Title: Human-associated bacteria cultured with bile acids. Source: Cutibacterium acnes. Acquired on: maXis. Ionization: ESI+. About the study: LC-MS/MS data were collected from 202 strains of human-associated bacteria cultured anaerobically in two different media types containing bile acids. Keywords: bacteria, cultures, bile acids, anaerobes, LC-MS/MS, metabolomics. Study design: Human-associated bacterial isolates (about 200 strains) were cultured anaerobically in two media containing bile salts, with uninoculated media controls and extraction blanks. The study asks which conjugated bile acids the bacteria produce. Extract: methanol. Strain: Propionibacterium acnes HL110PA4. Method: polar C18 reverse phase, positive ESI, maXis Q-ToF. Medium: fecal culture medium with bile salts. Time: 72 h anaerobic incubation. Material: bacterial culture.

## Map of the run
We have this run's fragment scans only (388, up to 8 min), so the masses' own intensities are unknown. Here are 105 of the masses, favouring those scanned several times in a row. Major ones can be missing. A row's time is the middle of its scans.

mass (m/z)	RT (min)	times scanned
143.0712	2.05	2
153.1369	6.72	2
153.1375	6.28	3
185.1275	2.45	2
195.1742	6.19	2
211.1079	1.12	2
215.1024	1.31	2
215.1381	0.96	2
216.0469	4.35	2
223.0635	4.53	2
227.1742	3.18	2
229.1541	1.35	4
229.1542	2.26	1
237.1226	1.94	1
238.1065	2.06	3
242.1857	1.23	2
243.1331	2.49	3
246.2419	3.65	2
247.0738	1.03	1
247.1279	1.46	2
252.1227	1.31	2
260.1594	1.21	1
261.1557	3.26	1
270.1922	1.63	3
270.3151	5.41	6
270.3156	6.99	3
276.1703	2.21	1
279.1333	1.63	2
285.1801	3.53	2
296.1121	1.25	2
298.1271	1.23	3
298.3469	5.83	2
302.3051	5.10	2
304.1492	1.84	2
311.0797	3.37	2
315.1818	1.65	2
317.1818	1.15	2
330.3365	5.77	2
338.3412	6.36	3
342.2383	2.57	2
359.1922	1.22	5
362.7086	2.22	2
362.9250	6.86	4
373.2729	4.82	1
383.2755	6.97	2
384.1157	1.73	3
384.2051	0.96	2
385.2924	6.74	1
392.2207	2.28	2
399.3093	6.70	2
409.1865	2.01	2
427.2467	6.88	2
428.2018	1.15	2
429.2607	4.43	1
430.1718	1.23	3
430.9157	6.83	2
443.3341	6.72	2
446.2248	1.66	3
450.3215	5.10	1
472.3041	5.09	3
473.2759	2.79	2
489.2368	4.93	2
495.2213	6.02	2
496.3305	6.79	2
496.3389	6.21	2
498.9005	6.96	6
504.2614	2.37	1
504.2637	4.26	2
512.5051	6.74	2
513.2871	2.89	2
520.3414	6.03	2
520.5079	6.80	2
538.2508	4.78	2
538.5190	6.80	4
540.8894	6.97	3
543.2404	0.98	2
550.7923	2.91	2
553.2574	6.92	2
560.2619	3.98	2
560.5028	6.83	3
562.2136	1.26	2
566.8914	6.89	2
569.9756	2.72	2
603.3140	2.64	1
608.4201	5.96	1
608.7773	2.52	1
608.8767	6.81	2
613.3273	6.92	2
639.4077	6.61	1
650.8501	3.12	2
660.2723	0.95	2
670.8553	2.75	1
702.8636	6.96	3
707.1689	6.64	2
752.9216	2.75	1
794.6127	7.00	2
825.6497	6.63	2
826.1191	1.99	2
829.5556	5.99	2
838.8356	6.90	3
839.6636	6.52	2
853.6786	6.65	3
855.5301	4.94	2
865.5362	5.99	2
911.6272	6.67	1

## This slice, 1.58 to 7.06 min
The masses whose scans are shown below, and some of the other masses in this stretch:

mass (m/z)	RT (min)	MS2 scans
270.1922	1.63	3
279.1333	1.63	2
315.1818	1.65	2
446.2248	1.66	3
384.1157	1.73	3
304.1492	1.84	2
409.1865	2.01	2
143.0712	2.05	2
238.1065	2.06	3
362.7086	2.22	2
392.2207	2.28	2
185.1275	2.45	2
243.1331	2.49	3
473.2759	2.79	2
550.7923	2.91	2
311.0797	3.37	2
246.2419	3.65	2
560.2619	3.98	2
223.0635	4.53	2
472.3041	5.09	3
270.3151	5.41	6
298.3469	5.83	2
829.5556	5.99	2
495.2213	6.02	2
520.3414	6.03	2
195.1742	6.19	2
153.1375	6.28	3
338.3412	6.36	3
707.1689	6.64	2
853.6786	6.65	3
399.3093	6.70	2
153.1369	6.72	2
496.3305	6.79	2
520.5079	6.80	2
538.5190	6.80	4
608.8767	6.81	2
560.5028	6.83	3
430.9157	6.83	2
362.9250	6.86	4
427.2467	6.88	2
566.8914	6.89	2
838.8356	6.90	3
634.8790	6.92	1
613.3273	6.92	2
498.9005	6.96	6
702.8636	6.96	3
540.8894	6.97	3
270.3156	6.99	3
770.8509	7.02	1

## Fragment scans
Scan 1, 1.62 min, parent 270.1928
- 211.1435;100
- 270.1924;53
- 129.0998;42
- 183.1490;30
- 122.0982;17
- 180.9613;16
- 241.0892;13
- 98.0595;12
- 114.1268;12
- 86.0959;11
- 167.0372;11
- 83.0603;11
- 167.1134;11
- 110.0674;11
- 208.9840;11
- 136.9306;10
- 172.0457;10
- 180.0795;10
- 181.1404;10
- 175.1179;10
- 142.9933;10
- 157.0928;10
Ion formula probably C12H24N5O2+. A better scan would help confirm this.
Annotated peaks: 83.0603 C4H7N2+; 86.0959 C5H12N+; 98.0595 C5H8NO+; 114.1268 C7H16N+; 175.1179 C6H15N4O2+ loss of C6H9N; 183.1490 C10H19N2O+ loss of C2H5N3O; 211.1435 C11H19N2O2+ loss of CH5N3; 270.1924 C12H24N5O2+ precursor
Chance of each structure for C12H23N5O2 [M+H]+: 0.25 cyclo(L-Leu-Arg), CC(C)CC1NC(=O)C(CCCNC(=N)N)NC1=O; 0.04 CCC(C)C1NC(=O)C(CCCNC(=N)N)NC1=O (in silico); 0.71 something else

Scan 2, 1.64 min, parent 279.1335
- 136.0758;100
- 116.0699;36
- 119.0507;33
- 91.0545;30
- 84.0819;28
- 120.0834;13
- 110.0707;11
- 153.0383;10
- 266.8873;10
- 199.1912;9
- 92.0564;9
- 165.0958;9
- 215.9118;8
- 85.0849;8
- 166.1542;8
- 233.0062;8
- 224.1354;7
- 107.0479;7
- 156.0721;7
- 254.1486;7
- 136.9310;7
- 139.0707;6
C14H19N2O4+; most likely C14H18N2O4 as [M+H]+. No structure assigned. Likely class: Carboxylic acids and derivatives.
Annotated peaks: 91.0545 C7H7+; 116.0699 C5H10NO2+; 136.0758 C8H10NO+; 139.0707 C3H11N2O4+

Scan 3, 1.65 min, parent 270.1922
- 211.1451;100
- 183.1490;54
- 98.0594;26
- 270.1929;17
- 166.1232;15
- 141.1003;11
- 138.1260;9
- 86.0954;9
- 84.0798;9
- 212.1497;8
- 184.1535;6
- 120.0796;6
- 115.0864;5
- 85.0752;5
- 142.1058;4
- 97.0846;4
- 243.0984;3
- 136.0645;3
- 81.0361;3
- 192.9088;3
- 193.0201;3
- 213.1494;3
[M+H]+ of C12H23N5O2; a weak lead is cyclo(L-Leu-Arg), CC(C)CC1NC(=O)C(CCCNC(=N)N)NC1=O or something close to it. Likely class: Carboxylic acids and derivatives.
Annotated peaks: 84.0798 C5H10N+; 85.0752 C4H9N2+; 98.0594 C5H8NO+; 115.0864 C5H11N2O+; 166.1232 C10H16NO+; 183.1490 C10H19N2O+ loss of C2H5N3O; 211.1451 C11H19N2O2+ loss of CH5N3; 270.1929 C12H24N5O2+ precursor

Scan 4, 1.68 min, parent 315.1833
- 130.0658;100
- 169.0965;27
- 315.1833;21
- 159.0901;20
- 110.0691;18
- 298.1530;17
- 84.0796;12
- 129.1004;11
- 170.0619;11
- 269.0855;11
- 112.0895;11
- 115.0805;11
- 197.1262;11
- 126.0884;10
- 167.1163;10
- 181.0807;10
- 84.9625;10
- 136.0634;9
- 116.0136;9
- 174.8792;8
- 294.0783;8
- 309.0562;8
Ion formula probably C17H23N4O2+. A better scan would help confirm this.

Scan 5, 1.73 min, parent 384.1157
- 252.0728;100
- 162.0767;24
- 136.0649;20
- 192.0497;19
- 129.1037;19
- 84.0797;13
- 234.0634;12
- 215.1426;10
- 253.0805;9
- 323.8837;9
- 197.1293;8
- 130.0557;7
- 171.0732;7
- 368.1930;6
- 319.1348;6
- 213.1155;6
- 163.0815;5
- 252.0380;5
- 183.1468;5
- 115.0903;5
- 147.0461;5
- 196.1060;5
[M+H]+ of C14H17N5O8; best candidate, uncertain: S-N6-succinyladenosine, O=C(O)CC(Nc1ncnc2c1ncn2C1OC(CO)C(O)C1O)C(=O)O. Likely class: Purine nucleosides.
Annotated peaks: 192.0497 C6H10NO6+; 252.0728 C9H10N5O4+
Chance of each structure for C14H17N5O8 [M+H]+: 0.51 S-N6-succinyladenosine, O=C(O)CC(Nc1ncnc2c1ncn2C1OC(CO)C(O)C1O)C(=O)O; 0.49 something else

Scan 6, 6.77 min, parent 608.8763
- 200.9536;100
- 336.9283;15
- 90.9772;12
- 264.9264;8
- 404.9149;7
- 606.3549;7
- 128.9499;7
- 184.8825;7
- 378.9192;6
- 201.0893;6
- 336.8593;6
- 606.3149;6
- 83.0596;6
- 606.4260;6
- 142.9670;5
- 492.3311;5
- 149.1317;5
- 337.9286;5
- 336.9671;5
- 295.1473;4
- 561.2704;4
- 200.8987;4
Likely inorganic or metal-containing ion.

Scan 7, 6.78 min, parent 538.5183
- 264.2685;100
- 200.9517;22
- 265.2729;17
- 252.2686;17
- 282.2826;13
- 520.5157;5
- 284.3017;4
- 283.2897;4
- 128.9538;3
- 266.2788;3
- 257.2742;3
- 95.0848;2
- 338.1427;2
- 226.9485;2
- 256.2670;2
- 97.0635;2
Tentatively the lipid Cer 34:1;O2 (C34H67NO3, [M+H]+). A better scan would help confirm this.
Annotated peaks: 252.2686 C17H34N+; 264.2685 C18H34N+

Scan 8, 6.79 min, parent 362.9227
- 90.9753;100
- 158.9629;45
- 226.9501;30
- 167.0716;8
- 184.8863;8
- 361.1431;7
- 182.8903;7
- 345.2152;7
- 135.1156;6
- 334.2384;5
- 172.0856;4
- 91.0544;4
Likely salt cluster ion.

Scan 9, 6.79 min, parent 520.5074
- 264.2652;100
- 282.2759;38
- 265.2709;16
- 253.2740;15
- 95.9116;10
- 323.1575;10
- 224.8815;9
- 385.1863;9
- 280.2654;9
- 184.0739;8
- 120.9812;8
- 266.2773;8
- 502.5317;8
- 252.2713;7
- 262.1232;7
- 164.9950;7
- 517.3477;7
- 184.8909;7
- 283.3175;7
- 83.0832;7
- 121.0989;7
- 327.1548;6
Comes out with scan 7, and the two masses fit one molecule, C34H67NO3, as [M+H]+ there and [M+H-H2O]+ here. The ion is then C34H66NO2+.

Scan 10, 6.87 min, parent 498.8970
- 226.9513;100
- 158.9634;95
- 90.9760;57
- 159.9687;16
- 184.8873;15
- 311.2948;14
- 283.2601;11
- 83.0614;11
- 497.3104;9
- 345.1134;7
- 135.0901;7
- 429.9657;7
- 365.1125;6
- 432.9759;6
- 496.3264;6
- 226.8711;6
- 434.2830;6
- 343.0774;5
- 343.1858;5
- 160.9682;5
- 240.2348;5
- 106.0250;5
Likely salt cluster ion.

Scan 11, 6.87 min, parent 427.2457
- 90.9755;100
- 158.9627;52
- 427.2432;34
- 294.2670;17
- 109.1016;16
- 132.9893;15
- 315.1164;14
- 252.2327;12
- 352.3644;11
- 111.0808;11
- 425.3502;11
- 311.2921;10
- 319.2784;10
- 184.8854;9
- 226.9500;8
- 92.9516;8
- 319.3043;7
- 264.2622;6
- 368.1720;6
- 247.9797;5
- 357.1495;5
Ion formula probably C24H36NaO5+. A better scan would help confirm this. Much of the strong signal is not assigned to this ion.

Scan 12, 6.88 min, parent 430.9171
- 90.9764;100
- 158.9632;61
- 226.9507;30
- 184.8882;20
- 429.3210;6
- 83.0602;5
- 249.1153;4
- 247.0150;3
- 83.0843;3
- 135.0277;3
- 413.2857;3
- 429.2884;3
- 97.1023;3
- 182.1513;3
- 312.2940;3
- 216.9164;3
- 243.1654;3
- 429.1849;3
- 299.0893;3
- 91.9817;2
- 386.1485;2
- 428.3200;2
Likely salt cluster ion.

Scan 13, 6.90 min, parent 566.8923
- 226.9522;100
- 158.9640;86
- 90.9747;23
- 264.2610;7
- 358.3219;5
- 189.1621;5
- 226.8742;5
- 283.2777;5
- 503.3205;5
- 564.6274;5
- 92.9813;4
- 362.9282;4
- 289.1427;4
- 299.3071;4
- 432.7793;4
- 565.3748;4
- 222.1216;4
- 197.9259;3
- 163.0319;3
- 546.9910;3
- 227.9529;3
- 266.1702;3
Likely salt cluster ion.

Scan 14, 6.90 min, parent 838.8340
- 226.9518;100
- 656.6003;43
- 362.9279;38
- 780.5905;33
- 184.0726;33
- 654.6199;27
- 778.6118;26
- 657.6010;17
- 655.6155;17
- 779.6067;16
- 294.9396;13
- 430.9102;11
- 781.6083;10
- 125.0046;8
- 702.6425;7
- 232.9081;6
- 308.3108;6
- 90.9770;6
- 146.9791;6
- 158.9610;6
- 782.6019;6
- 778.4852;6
Likely salt cluster ion. A better scan would help confirm this.

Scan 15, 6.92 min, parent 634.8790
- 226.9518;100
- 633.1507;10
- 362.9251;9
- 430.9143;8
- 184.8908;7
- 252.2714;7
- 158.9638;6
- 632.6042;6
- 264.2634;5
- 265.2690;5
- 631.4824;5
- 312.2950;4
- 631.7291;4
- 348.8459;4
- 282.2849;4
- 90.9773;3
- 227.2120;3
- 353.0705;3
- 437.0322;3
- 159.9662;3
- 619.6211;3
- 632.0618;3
Likely salt cluster ion. A better scan would help confirm this.

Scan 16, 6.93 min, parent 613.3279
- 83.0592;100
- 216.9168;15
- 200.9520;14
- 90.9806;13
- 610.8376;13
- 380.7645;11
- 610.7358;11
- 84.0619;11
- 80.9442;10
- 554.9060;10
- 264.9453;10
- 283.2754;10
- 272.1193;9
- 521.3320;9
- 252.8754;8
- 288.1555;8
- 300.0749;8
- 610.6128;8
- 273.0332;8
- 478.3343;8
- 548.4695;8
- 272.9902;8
Ion formula probably C34H37N12+. A better scan would help confirm this.

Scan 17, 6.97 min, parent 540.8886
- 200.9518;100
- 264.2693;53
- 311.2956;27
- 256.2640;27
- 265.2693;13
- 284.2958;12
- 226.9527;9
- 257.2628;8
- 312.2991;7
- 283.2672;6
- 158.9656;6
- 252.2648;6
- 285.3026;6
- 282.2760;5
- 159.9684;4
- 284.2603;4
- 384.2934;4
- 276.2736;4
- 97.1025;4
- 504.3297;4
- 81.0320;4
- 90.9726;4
Likely inorganic or metal-containing ion. A better scan would help confirm this.

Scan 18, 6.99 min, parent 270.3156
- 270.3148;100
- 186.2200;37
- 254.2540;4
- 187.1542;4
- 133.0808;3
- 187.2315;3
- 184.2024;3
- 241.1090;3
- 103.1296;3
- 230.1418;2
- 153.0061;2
The ion is C18H40N+. A better scan would help confirm this.

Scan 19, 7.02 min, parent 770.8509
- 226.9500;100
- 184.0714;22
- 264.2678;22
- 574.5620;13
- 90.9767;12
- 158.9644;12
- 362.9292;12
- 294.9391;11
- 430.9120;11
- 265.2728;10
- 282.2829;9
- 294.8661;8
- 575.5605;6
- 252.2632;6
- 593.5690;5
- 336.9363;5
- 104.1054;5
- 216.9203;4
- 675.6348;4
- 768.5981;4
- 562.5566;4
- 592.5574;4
Likely salt cluster ion. A better scan would help confirm this.

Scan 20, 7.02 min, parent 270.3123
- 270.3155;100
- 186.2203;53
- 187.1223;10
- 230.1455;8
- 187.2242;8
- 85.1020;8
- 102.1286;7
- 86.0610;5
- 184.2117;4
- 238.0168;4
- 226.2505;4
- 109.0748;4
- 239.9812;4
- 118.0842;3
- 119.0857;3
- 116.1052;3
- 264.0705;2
No confident formula. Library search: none.

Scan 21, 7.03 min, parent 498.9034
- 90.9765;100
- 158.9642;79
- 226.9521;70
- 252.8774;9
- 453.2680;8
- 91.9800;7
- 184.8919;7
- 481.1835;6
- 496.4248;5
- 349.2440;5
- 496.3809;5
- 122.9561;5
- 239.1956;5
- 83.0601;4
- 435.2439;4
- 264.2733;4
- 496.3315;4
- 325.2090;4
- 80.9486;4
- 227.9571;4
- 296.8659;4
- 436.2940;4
Likely salt cluster ion.

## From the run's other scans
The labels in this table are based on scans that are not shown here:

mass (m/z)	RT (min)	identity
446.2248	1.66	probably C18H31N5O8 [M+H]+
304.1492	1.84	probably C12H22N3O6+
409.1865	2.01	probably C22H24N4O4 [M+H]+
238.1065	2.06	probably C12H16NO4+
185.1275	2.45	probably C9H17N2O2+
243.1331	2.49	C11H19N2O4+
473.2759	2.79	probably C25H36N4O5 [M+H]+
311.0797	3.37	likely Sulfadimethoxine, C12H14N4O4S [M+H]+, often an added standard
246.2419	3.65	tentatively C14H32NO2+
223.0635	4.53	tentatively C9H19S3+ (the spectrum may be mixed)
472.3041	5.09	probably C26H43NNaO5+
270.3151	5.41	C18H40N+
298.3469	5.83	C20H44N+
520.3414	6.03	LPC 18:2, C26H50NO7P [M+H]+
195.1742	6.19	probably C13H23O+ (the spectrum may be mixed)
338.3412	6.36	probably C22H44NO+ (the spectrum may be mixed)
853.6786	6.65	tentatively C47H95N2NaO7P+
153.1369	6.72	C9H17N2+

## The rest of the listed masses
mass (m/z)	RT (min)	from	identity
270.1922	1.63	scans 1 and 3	tentatively cyclo(L-Leu-Arg) or an isomer, C12H23N5O2 [M+H]+
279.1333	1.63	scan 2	probably C14H18N2O4 [M+H]+
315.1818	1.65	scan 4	tentatively C17H23N4O2+
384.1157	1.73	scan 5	tentatively S-N6-succinyladenosine, C14H17N5O8 [M+H]+
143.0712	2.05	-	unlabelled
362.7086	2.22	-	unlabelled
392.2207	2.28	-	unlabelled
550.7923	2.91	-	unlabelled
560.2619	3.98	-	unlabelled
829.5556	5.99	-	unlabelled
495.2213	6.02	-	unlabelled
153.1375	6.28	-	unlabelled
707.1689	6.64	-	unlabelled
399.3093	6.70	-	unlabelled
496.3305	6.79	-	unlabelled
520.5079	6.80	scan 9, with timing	probably [M+H-H2O]+ of the molecule that gives 538.5190 (tentatively Cer 34:1;O2)
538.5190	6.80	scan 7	tentatively Cer 34:1;O2, C34H67NO3 [M+H]+
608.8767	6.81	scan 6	probably an inorganic or metal-containing ion
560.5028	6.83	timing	probably [M+Na]+ of the molecule that gives 538.5190 (tentatively Cer 34:1;O2)
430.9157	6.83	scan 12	probably a salt cluster ion
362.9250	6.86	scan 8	probably a salt cluster ion
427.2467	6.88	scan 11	tentatively C24H36NaO5+ (the spectrum may be mixed)
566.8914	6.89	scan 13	probably a salt cluster ion
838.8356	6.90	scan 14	probably a salt cluster ion
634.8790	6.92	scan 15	probably a salt cluster ion
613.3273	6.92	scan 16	tentatively C34H37N12+
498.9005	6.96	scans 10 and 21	probably a salt cluster ion
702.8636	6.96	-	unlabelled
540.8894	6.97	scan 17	probably an inorganic or metal-containing ion
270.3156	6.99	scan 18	probably C18H40N+
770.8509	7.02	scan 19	probably a salt cluster ion

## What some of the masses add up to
- At 6.80 min, 3 masses probably come from one molecule, tentatively Cer 34:1;O2 (C34H67NO3): 538.5190 [M+H]+, 560.5028 [M+Na]+ and 520.5079 [M+H-H2O]+.